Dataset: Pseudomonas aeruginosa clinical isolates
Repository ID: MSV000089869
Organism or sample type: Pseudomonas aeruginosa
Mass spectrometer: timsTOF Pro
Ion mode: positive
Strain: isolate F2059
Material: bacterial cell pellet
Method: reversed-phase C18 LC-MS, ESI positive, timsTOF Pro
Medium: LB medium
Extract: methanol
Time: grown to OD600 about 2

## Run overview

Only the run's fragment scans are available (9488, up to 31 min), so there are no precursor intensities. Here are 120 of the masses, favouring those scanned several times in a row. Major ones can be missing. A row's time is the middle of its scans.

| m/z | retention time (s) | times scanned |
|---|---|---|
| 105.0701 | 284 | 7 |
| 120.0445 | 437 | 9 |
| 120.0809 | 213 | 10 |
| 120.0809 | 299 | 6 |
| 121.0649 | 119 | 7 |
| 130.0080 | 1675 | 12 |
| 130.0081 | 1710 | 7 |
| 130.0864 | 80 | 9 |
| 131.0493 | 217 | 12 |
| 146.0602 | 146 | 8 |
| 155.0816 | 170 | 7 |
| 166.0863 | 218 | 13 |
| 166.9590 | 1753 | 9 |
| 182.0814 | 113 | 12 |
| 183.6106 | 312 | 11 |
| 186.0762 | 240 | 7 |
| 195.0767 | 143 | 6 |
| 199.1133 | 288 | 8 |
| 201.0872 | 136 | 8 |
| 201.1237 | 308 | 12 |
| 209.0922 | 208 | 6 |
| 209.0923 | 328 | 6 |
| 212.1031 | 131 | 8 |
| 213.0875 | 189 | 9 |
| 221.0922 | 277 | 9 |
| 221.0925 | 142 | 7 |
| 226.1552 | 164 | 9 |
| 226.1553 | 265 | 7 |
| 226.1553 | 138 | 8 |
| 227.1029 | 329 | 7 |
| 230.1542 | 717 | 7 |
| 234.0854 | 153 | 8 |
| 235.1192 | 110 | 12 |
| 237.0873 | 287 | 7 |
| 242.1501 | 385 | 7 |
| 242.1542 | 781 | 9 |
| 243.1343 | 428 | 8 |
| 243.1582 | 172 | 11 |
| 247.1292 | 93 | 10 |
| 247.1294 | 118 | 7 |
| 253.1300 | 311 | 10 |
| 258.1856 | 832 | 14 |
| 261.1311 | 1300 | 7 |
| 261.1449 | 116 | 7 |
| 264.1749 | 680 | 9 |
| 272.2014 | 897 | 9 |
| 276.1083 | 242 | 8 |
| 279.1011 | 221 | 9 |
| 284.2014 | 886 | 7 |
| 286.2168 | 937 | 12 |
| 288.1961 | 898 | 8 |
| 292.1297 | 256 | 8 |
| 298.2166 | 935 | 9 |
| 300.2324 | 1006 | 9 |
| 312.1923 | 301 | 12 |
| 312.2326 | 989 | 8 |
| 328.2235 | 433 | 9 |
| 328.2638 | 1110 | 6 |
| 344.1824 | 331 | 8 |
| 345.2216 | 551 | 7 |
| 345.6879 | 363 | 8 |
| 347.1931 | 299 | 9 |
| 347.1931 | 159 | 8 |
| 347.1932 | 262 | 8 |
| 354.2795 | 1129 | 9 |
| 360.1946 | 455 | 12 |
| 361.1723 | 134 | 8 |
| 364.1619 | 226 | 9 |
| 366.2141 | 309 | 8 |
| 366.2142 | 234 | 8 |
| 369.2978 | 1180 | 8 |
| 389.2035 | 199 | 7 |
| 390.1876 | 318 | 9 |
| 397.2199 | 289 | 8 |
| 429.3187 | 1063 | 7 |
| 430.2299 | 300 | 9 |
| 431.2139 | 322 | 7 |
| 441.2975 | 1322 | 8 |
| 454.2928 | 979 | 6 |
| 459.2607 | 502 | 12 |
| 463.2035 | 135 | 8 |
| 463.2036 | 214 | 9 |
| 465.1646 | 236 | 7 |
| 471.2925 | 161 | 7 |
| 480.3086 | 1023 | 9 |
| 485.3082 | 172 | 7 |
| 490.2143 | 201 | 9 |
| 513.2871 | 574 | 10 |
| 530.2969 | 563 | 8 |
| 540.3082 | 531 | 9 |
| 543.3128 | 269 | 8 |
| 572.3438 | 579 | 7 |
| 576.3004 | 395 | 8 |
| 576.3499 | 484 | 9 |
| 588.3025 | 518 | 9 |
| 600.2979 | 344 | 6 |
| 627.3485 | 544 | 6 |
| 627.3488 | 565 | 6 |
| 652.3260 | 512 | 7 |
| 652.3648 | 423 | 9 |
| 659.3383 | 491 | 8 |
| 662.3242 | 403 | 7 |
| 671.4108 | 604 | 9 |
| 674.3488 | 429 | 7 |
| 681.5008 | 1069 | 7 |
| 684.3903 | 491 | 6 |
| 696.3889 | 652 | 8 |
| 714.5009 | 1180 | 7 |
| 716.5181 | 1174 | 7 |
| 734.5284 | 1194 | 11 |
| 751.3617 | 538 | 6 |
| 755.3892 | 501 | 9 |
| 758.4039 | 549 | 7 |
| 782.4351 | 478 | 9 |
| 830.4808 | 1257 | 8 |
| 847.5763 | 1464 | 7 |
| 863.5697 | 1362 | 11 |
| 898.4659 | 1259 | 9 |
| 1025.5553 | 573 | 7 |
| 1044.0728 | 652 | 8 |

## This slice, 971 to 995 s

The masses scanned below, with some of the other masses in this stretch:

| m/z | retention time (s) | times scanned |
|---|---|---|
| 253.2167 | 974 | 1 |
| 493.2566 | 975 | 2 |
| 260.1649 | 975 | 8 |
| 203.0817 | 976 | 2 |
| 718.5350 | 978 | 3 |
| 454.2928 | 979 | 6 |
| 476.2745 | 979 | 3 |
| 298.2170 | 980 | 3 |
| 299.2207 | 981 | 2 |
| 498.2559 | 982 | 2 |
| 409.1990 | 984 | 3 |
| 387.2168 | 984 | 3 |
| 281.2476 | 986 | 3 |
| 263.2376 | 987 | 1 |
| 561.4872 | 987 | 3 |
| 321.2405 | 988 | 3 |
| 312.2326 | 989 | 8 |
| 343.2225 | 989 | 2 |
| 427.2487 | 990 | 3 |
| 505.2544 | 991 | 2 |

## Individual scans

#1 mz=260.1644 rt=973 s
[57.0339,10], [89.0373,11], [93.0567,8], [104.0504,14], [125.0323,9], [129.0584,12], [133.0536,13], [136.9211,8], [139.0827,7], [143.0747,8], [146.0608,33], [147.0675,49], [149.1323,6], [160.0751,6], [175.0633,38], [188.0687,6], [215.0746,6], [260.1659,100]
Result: [M+H]+ of C16H21NO2; best candidate, uncertain: 2-heptyl-3-hydroxy-4(1H)-Quinolone, CCCCCCCc1nc2ccccc2c(O)c1O. A better scan would help confirm this. Confidence 0.67.
Peak formulas, by exact mass:
- 260.1659: C16H22NO2+ precursor
- 175.0633: C10H9NO2+•
- 160.0751: C10H10NO+ loss of C6H12O
- 149.1323: C11H17+ loss of C5H5NO2
- 147.0675: C9H9NO+•
- 146.0608: C9H8NO+ loss of C7H14O
- 129.0584: C9H7N+•
- 104.0504: C7H6N+ loss of C9H16O2
- 93.0567: C6H7N+•
- 57.0339: C3H5O+
Ranked candidates for C16H21NO2 [M+H]+:
- 2-heptyl-3-hydroxy-4(1H)-Quinolone, CCCCCCCc1nc2ccccc2c(O)c1O (0.67)
- none of these (0.33)

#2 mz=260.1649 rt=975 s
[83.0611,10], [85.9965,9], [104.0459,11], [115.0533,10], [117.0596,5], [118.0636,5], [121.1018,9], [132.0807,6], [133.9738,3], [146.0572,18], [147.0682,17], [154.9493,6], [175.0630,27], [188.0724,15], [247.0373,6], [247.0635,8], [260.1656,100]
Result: [M+H]+ of C16H21NO2; best candidate, uncertain: 2-heptyl-3-hydroxy-4(1H)-Quinolone, CCCCCCCc1nc2ccccc2c(O)c1O.

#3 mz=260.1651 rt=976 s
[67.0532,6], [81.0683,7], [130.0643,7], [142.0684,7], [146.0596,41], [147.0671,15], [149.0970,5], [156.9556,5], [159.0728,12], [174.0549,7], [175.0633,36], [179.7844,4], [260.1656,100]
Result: [M+H]+ of C16H21NO2; best candidate, uncertain: 2-heptyl-3-hydroxy-4(1H)-Quinolone, CCCCCCCc1nc2ccccc2c(O)c1O. Confidence 0.66. Class: Quinolines and derivatives. A better scan would help confirm this.
Peak formulas, by exact mass:
- 260.1656: C16H22NO2+ precursor
- 175.0633: C10H9NO2+•
- 174.0549: C10H8NO2+ loss of C6H14
- 149.0970: C10H13O+ loss of C6H9NO
- 147.0671: C9H9NO+•
- 146.0596: C9H8NO+ loss of C7H14O
- 130.0643: C9H8N+ loss of C7H14O2
Ranked candidates for C16H21NO2 [M+H]+:
- 2-heptyl-3-hydroxy-4(1H)-Quinolone, CCCCCCCc1nc2ccccc2c(O)c1O (0.66)
- none of these (0.34)

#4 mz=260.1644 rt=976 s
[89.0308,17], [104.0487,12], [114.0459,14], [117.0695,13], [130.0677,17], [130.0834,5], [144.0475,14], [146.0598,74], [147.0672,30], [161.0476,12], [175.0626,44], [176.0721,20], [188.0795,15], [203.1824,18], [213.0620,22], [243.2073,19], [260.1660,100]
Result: Tentatively 2-heptyl-3-hydroxy-4(1H)-Quinolone, CCCCCCCc1nc2ccccc2c(O)c1O or a related isomer (C16H21NO2, [M+H]+). Confidence 0.51.
Peak formulas, by exact mass:
- 260.1660: C16H22NO2+ precursor
- 175.0626: C10H9NO2+•
- 161.0476: C9H7NO2+•
- 147.0672: C9H9NO+•
- 146.0598: C9H8NO+ loss of C7H14O
- 117.0695: C9H9+ loss of C7H13NO2
- 114.0459: C9H6+•
- 104.0487: C7H6N+ loss of C9H16O2
Ranked candidates for C16H21NO2 [M+H]+:
- 2-heptyl-3-hydroxy-4(1H)-Quinolone, CCCCCCCc1nc2ccccc2c(O)c1O (0.38)
- none of these (0.62)

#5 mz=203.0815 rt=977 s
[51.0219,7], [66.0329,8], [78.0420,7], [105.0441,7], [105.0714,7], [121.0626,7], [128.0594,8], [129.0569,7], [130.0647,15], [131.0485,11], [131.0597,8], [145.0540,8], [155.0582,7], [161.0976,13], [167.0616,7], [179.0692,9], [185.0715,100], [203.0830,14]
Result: [M+H]+ of C11H10N2O2; best candidate, uncertain: Vasicinone, O=c1c2ccccc2nc2n1CCC2O. Confidence 0.58. Class: Diazanaphthalenes.
Peak formulas, by exact mass:
- 203.0830: C11H11N2O2+ precursor
- 185.0715: C11H9N2O+ loss of H2O
- 131.0597: C8H7N2+ loss of C3H4O2
- 131.0485: C9H7O+ loss of C2H4N2O
- 130.0647: C9H8N+ loss of C2H3NO2
- 105.0441: C6H5N2+ loss of C5H6O2
- 66.0329: C4H4N+ loss of C7H7NO2
Ranked candidates for C11H10N2O2 [M+H]+:
- Vasicinone, O=c1c2ccccc2nc2n1CCC2O (0.58)
- none of these (0.42)

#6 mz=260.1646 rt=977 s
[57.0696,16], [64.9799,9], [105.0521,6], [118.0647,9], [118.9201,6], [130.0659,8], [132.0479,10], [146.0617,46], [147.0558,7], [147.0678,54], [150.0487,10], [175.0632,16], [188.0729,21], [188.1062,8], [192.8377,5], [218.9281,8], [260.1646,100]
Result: Ion formula C16H22NO2+; adduct and structure open. A better scan would help confirm this.

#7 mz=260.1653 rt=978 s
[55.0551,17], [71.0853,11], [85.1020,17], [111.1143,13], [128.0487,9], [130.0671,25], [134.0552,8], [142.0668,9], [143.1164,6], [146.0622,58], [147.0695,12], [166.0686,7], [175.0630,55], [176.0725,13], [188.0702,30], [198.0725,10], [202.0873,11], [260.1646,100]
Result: [M+H]+ of C16H21NO2; best candidate, uncertain: 2-heptyl-3-hydroxy-4(1H)-Quinolone, CCCCCCCc1nc2ccccc2c(O)c1O.

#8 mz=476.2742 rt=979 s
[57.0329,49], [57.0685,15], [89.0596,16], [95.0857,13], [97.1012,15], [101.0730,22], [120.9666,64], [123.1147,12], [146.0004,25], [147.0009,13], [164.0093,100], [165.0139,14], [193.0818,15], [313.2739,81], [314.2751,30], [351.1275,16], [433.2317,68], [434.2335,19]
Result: Tentatively the lipid PE O-16:0 (C21H44NO7P, [M+Na]+). Confidence 0.58.
Peak formulas, by exact mass:
- 433.2317: C19H39NaO7P+ loss of C2H5N
- 313.2739: C19H37O3+ loss of C2H7NNaO4P
- 164.0093: C2H8NNaO4P+
- 146.0004: C4H5NO3P+
- 97.1012: C7H13+
- 95.0857: C7H11+
- 89.0596: C4H9O2+
- 57.0329: C3H5O+

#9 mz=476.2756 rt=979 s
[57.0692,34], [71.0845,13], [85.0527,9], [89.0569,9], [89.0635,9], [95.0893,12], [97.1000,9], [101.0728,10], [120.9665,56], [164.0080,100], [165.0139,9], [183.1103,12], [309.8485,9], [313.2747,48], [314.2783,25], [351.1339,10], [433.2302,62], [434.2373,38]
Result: Ion formula C21H44NNaO7P+; adduct and structure open. A better scan would help confirm this.

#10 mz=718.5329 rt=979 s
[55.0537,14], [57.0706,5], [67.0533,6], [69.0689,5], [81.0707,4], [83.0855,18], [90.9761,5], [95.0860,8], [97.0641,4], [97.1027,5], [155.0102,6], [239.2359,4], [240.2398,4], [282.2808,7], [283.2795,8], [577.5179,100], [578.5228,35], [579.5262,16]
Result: Fragments with one fitting formula: 95.0860 C7H11+, 83.0855 C6H11+, 57.0706 C4H9+, 55.0537 C4H7+. No formula scored well. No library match.

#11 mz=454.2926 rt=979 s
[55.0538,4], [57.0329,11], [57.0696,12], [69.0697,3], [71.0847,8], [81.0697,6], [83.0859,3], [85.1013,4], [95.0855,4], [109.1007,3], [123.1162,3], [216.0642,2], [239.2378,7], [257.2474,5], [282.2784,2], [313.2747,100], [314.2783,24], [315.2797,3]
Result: Appears at about the same time as scan 8, and the two masses fit one molecule, C21H44NO7P, as [M+Na]+ there and [M+H]+ here. LPE 16:0, C21H44NO7P, [M+H]+; lysophosphatidylethanolamine by its class-specific fragments.
Peak formulas, by exact mass:
- 313.2747: C19H37O3+ loss of C2H8NO4P
- 257.2474: C16H33O2+ loss of C5H12NO5P
- 239.2378: C16H31O+
- 95.0855: C7H11+
- 85.1013: C6H13+
- 81.0697: C6H9+
- 71.0847: C5H11+
- 57.0696: C4H9+
- 57.0329: C3H5O+
- 55.0538: C4H7+

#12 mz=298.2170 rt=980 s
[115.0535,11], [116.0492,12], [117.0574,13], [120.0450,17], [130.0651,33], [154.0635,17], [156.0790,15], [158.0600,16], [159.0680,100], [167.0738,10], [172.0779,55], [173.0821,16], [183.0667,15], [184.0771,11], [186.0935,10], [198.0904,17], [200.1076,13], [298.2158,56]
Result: Ion formula C20H28NO+; adduct and structure open. A better scan would help confirm this. Confidence 0.95.
Peak formulas, by exact mass:
- 298.2158: C20H28NO+ precursor
- 200.1076: C13H14NO+ loss of C7H14
- 167.0738: C12H9N+•
- 159.0680: C10H9NO+•
- 158.0600: C10H8NO+ loss of C10H20
- 130.0651: C9H8N+ loss of C11H20O
- 120.0450: C7H6NO+ loss of C13H22
- 117.0574: C8H7N+•
- 116.0492: C8H6N+ loss of C12H22O
- 115.0535: C9H7+ loss of C11H21NO

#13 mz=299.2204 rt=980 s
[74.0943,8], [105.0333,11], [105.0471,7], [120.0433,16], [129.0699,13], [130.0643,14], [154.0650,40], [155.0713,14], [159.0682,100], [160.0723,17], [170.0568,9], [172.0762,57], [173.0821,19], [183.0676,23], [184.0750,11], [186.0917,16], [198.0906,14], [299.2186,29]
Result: Best ion formula, uncertain: C20H28NO+. The selected precursor is its M+1 isotope peak. Confidence 0.87.

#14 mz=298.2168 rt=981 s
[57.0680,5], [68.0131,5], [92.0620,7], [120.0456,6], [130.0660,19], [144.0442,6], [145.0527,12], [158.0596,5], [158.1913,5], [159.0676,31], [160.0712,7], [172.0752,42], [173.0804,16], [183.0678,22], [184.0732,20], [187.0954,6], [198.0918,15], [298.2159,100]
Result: Ranked ion formulas (unconfirmed): C20H28NO+, score 0.84. Top candidate: [M+H]+ of C20H27NO. If C20H28NO+: assigned ions: 198.0918 C13H12NO+, 172.0752 C11H10NO+, 158.0596 C10H8NO+, 144.0442 C9H6NO+, 130.0660 C9H8N+, 68.0131 C3H2NO+. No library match.

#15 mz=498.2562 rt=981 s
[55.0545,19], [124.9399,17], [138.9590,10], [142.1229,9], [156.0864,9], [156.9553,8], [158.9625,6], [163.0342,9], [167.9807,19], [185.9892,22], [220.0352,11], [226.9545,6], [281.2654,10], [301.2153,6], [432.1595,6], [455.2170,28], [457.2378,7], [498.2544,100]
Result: Elutes with scan 11, and together they fit one molecule, C21H44NO7P, as [M+H]+ there and [M+2Na-H]+ here. Without that clue: Fragments with one fitting formula: 142.1229 C8H16NO+, 55.0545 C4H7+. No formula scored well. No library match.

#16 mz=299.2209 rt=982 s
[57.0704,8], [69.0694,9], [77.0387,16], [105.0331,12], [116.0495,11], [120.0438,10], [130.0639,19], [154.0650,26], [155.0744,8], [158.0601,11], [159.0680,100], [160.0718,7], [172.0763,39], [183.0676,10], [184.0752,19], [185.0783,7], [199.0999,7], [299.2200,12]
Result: Fragments with one fitting formula: 77.0387 C6H5+, 69.0694 C5H9+, 57.0704 C4H9+. No formula scored well. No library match.

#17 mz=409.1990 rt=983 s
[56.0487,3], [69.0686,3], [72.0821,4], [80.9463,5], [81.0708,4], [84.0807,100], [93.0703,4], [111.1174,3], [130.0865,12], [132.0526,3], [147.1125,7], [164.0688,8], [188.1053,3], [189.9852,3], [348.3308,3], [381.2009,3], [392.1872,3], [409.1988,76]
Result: Fragments with one fitting formula: 147.1125 C6H15N2O2+, 130.0865 C6H12NO2+, 84.0807 C5H10N+. No formula scored well. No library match.

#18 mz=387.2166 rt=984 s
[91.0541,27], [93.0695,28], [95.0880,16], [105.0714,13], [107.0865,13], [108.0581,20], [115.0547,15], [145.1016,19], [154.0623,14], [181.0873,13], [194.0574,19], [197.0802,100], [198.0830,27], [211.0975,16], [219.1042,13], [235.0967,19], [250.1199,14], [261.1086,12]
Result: Ion formula C23H31O5+; adduct and structure open. Confidence 0.99.
Peak formulas, by exact mass:
- 250.1199: C14H18O4+•
- 235.0967: C13H15O4+ loss of C10H16O
- 211.0975: C11H15O4+ loss of C12H16O
- 197.0802: C10H13O4+ loss of C13H18O
- 194.0574: C10H10O4+•
- 154.0623: C8H10O3+•
- 145.1016: C11H13+
- 115.0547: C9H7+
- 107.0865: C8H11+
- 93.0695: C7H9+
- 91.0541: C7H7+

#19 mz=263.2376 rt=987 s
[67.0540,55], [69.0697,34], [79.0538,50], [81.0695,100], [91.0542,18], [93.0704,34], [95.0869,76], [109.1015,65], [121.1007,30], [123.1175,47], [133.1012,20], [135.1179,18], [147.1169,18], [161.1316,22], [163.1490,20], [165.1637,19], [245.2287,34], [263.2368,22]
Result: Ion formula C18H31O+; adduct and structure open. Confidence 1.00. Class: Fatty Acyls.
Peak formulas, by exact mass:
- 263.2368: C18H31O+ precursor
- 165.1637: C12H21+ loss of C6H10O
- 163.1490: C12H19+ loss of C6H12O
- 147.1169: C11H15+ loss of C7H16O
- 135.1179: C10H15+ loss of C8H16O
- 133.1012: C10H13+ loss of C8H18O
- 123.1175: C9H15+ loss of C9H16O
- 121.1007: C9H13+ loss of C9H18O
- 109.1015: C8H13+ loss of C10H18O
- 93.0704: C7H9+ loss of C11H22O
- 91.0542: C7H7+ loss of C11H24O
- 81.0695: C6H9+ loss of C12H22O
- 79.0538: C6H7+ loss of C12H24O
- 69.0697: C5H9+ loss of C13H22O
- 67.0540: C5H7+ loss of C13H24O

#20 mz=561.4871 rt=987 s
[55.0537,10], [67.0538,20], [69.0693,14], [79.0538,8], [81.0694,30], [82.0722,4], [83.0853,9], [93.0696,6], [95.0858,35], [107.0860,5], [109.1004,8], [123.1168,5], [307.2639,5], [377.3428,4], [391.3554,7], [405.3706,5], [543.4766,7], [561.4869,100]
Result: Ion formula C36H65O4+; adduct and structure open. Confidence 1.00.
Peak formulas, by exact mass:
- 561.4869: C36H65O4+ precursor
- 543.4766: C36H63O3+ loss of H2O
- 377.3428: C25H45O2+ loss of C11H20O2
- 307.2639: C20H35O2+
- 123.1168: C9H15+
- 109.1004: C8H13+
- 107.0860: C8H11+
- 95.0858: C7H11+
- 93.0696: C7H9+
- 83.0853: C6H11+
- 81.0694: C6H9+
- 79.0538: C6H7+
- 69.0693: C5H9+
- 67.0538: C5H7+
- 55.0537: C4H7+
Ranked candidates for C36H66O5 [M+H-H2O]+:
- CCCCCCC(O)CC=CCCCCCCCC(=O)OC(=O)CCCCCCCC=CCC(O)CCCCCC (0.04)
- CCCCCC=CCC(CCCCCCCCC(=O)O)OC(CC=CCCCCC)CCCCCCCCC(=O)O (0.04)
- CCCCCCC(CC=CCCCCCCCC(=O)O)OC(CC=CCCCCCCCC(=O)O)CCCCCC (0.04)
- CCCCCCC(O)CC=CCCCCCCCC(=O)OC(CC=CCCCCCCCC(=O)O)CCCCCC (0.03)
- none of these (0.85)

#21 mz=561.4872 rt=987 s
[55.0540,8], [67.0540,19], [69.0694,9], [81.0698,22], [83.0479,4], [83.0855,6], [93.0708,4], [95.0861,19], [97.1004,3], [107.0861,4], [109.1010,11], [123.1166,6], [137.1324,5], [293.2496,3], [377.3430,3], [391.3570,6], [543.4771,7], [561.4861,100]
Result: Ion formula C36H65O4+; adduct and structure open. Confidence 1.00.
Peak formulas, by exact mass:
- 561.4861: C36H65O4+ precursor
- 543.4771: C36H63O3+ loss of H2O
- 391.3570: C26H47O2+ loss of C10H18O2
- 377.3430: C25H45O2+ loss of C11H20O2
- 137.1324: C10H17+
- 123.1166: C9H15+
- 109.1010: C8H13+
- 107.0861: C8H11+
- 97.1004: C7H13+
- 95.0861: C7H11+
- 93.0708: C7H9+
- 83.0855: C6H11+
- 81.0698: C6H9+
- 69.0694: C5H9+
- 67.0540: C5H7+
- 55.0540: C4H7+
Ranked candidates for C36H66O5 [M+H-H2O]+:
- CCCCCCC(O)CC=CCCCCCCCC(=O)OC(=O)CCCCCCCC=CCC(O)CCCCCC (0.04)
- CCCCCC=CCC(CCCCCCCCC(=O)O)OC(CC=CCCCCC)CCCCCCCCC(=O)O (0.04)
- CCCCCCC(CC=CCCCCCCCC(=O)O)OC(CC=CCCCCCCCC(=O)O)CCCCCC (0.04)
- CCCCCCC(O)CC=CCCCCCCCC(=O)OC(CC=CCCCCCCCC(=O)O)CCCCCC (0.03)
- none of these (0.85)

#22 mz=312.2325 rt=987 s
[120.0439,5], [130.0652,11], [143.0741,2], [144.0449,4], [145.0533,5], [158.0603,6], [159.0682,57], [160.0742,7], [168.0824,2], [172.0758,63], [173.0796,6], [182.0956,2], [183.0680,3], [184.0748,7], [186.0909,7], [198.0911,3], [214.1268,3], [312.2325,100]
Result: Likely formula C21H29NO ([M+H]+, ion C21H30NO+). Confidence 0.93. Class: Quinolines and derivatives.
Peak formulas, by exact mass:
- 312.2325: C21H30NO+ precursor
- 198.0911: C13H12NO+ loss of C8H18
- 186.0909: C12H12NO+ loss of C9H18
- 172.0758: C11H10NO+ loss of C10H20
- 159.0682: C10H9NO+•
- 158.0603: C10H8NO+ loss of C11H22
- 144.0449: C9H6NO+ loss of C12H24
- 130.0652: C9H8N+ loss of C12H22O
- 120.0439: C7H6NO+ loss of C14H24
Ranked candidates for C21H29NO [M+H]+:
- 2-(3'-(2'-hexylcyclopropyl)propyl)-4-hydroxyquinoline, CCCCCCC1CC1CCCc1cc(=O)c2ccccc2[nH]1 (0.08)
- CCCCCCCCCC=CCc1cc(=O)c2ccccc2[nH]1 (in silico) (0.07)
- none of these (0.85)

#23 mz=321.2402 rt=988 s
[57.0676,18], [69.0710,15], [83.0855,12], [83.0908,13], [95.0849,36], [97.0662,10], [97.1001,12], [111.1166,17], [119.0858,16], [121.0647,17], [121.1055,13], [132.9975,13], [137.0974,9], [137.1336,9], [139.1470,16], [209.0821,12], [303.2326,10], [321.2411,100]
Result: Fragments with one fitting formula: 121.0647 C8H9O+, 119.0858 C9H11+, 111.1166 C8H15+, 83.0855 C6H11+. No formula scored well. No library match.

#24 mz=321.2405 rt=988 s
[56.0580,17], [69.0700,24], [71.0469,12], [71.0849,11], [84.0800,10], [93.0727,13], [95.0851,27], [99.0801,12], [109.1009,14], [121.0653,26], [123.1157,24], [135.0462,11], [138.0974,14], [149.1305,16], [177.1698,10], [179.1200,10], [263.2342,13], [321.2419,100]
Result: Fragments with one fitting formula: 121.0653 C8H9O+, 109.1009 C8H13+, 95.0851 C7H11+, 71.0849 C5H11+, 69.0700 C5H9+. No formula scored well. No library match.

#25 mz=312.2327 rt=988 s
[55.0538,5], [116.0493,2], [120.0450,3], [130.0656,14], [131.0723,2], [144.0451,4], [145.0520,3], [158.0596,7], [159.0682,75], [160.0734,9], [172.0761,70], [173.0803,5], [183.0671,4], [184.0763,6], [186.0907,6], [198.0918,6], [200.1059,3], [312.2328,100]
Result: Likely formula C21H29NO ([M+H]+, ion C21H30NO+). Confidence 0.94. Class: Quinolines and derivatives.
Peak formulas, by exact mass:
- 312.2328: C21H30NO+ precursor
- 198.0918: C13H12NO+ loss of C8H18
- 186.0907: C12H12NO+ loss of C9H18
- 184.0763: C12H10NO+ loss of C9H20
- 172.0761: C11H10NO+ loss of C10H20
- 159.0682: C10H9NO+•
- 158.0596: C10H8NO+ loss of C11H22
- 144.0451: C9H6NO+ loss of C12H24
- 130.0656: C9H8N+ loss of C12H22O
- 120.0450: C7H6NO+ loss of C14H24
- 55.0538: C4H7+
Ranked candidates for C21H29NO [M+H]+:
- 2-(3'-(2'-hexylcyclopropyl)propyl)-4-hydroxyquinoline, CCCCCCC1CC1CCCc1cc(=O)c2ccccc2[nH]1 (0.08)
- CCCCCCCCCC=CCc1cc(=O)c2ccccc2[nH]1 (in silico) (0.07)
- none of these (0.85)

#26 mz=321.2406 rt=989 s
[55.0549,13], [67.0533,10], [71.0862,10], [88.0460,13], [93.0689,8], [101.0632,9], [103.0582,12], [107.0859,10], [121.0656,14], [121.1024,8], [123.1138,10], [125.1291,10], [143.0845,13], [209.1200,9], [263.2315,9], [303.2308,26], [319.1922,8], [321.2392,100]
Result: Best ion formula, uncertain: C18H34NaO3+.

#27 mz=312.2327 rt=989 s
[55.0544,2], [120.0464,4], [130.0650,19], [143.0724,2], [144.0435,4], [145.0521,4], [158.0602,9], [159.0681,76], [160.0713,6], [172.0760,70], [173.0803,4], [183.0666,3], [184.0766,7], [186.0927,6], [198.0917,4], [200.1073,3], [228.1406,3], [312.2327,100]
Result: Likely formula C21H29NO ([M+H]+, ion C21H30NO+). Confidence 0.94. Class: Quinolines and derivatives.
Peak formulas, by exact mass:
- 312.2327: C21H30NO+ precursor
- 200.1073: C13H14NO+ loss of C8H16
- 198.0917: C13H12NO+ loss of C8H18
- 184.0766: C12H10NO+ loss of C9H20
- 172.0760: C11H10NO+ loss of C10H20
- 159.0681: C10H9NO+•
- 158.0602: C10H8NO+ loss of C11H22
- 130.0650: C9H8N+ loss of C12H22O
Ranked candidates for C21H29NO [M+H]+:
- 2-(3'-(2'-hexylcyclopropyl)propyl)-4-hydroxyquinoline, CCCCCCC1CC1CCCc1cc(=O)c2ccccc2[nH]1 (0.08)
- CCCCCCCCCC=CCc1cc(=O)c2ccccc2[nH]1 (in silico) (0.07)
- none of these (0.85)

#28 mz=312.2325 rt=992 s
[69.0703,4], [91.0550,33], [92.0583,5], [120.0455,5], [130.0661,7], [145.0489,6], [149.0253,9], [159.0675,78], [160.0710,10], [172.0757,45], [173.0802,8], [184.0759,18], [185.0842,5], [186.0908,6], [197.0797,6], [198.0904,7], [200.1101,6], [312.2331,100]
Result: Likely formula C21H29NO ([M+H]+, ion C21H30NO+). Confidence 0.83. Class: Quinolines and derivatives.
Peak formulas, by exact mass:
- 312.2331: C21H30NO+ precursor
- 186.0908: C12H12NO+ loss of C9H18
- 184.0759: C12H10NO+ loss of C9H20
- 172.0757: C11H10NO+ loss of C10H20
- 159.0675: C10H9NO+•
- 130.0661: C9H8N+ loss of C12H22O
- 120.0455: C7H6NO+ loss of C14H24
- 91.0550: C7H7+
- 69.0703: C5H9+
Ranked candidates for C21H29NO [M+H]+:
- 2-(3'-(2'-hexylcyclopropyl)propyl)-4-hydroxyquinoline, CCCCCCC1CC1CCCc1cc(=O)c2ccccc2[nH]1 (0.14)
- CCCCCCCCC=CCCc1cc(=O)c2ccccc2[nH]1 (in silico) (0.08)
- none of these (0.78)

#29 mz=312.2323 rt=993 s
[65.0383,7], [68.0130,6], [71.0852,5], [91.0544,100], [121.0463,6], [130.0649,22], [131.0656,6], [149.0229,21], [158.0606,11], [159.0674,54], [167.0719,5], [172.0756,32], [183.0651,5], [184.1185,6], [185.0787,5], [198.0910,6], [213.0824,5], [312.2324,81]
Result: Likely formula C21H29NO ([M+H]+, ion C21H30NO+). Confidence 0.84.
Peak formulas, by exact mass:
- 312.2324: C21H30NO+ precursor
- 198.0910: C13H12NO+ loss of C8H18
- 172.0756: C11H10NO+ loss of C10H20
- 159.0674: C10H9NO+•
- 158.0606: C10H8NO+ loss of C11H22
- 130.0649: C9H8N+ loss of C12H22O
- 91.0544: C7H7+
- 71.0852: C5H11+
- 68.0130: C3H2NO+
- 65.0383: C5H5+
Ranked candidates for C21H29NO [M+H]+:
- 2-(3'-(2'-hexylcyclopropyl)propyl)-4-hydroxyquinoline, CCCCCCC1CC1CCCc1cc(=O)c2ccccc2[nH]1 (0.14)
- CCCCCCCCC=CCCc1cc(=O)c2ccccc2[nH]1 (in silico) (0.08)
- none of these (0.78)

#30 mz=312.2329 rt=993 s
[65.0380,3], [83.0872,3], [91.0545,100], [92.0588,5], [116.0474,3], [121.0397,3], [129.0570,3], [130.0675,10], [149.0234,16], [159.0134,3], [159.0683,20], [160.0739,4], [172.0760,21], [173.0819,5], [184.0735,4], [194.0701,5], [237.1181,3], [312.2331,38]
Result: Likely formula C21H29NO ([M+H]+, ion C21H30NO+). Confidence 0.84. Class: Quinolines and derivatives. A better scan would help confirm this.
Peak formulas, by exact mass:
- 312.2331: C21H30NO+ precursor
- 172.0760: C11H10NO+ loss of C10H20
- 159.0683: C10H9NO+•
- 91.0545: C7H7+
Ranked candidates for C21H29NO [M+H]+:
- 2-(3'-(2'-hexylcyclopropyl)propyl)-4-hydroxyquinoline, CCCCCCC1CC1CCCc1cc(=O)c2ccccc2[nH]1 (0.13)
- none of these (0.87)

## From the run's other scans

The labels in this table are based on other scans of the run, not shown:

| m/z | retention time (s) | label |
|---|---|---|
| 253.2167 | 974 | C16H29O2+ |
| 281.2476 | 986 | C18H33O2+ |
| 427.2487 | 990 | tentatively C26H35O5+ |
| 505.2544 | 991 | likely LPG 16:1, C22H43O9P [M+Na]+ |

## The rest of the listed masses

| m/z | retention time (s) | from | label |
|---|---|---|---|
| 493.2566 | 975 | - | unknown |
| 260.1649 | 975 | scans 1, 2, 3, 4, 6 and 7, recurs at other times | tentatively 2-heptyl-3-hydroxy-4(1H)-Quinolone, C16H21NO2 [M+H]+ (perhaps background, or a peak's tail) |
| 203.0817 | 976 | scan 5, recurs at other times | tentatively Vasicinone, C11H10N2O2 [M+H]+ (perhaps background, or a peak's tail) |
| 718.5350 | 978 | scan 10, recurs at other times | unknown (perhaps background, or a peak's tail) |
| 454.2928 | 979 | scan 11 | LPE 16:0, C21H44NO7P [M+H]+ |
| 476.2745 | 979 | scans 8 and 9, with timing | probably [M+Na]+ of the molecule that gives 454.2928 (LPE 16:0) |
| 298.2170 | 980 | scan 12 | probably C20H28NO+ |
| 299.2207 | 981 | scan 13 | perhaps an isotope peak of C20H28NO+ |
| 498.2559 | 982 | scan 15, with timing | probably [M+2Na-H]+ of the molecule that gives 454.2928 (LPE 16:0) |
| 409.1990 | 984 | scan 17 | unknown |
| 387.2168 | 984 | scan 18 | C23H31O5+ |
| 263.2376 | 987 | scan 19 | C18H31O+ |
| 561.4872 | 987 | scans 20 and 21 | C36H65O4+ |
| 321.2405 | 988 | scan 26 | tentatively C18H34NaO3+ |
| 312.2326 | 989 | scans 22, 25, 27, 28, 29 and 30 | probably C21H29NO [M+H]+ |
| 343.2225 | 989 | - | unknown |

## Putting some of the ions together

- At 979 s, 3 masses probably come from one molecule, LPE 16:0 (C21H44NO7P): 454.2928 [M+H]+, 476.2745 [M+Na]+ and 498.2559 [M+2Na-H]+.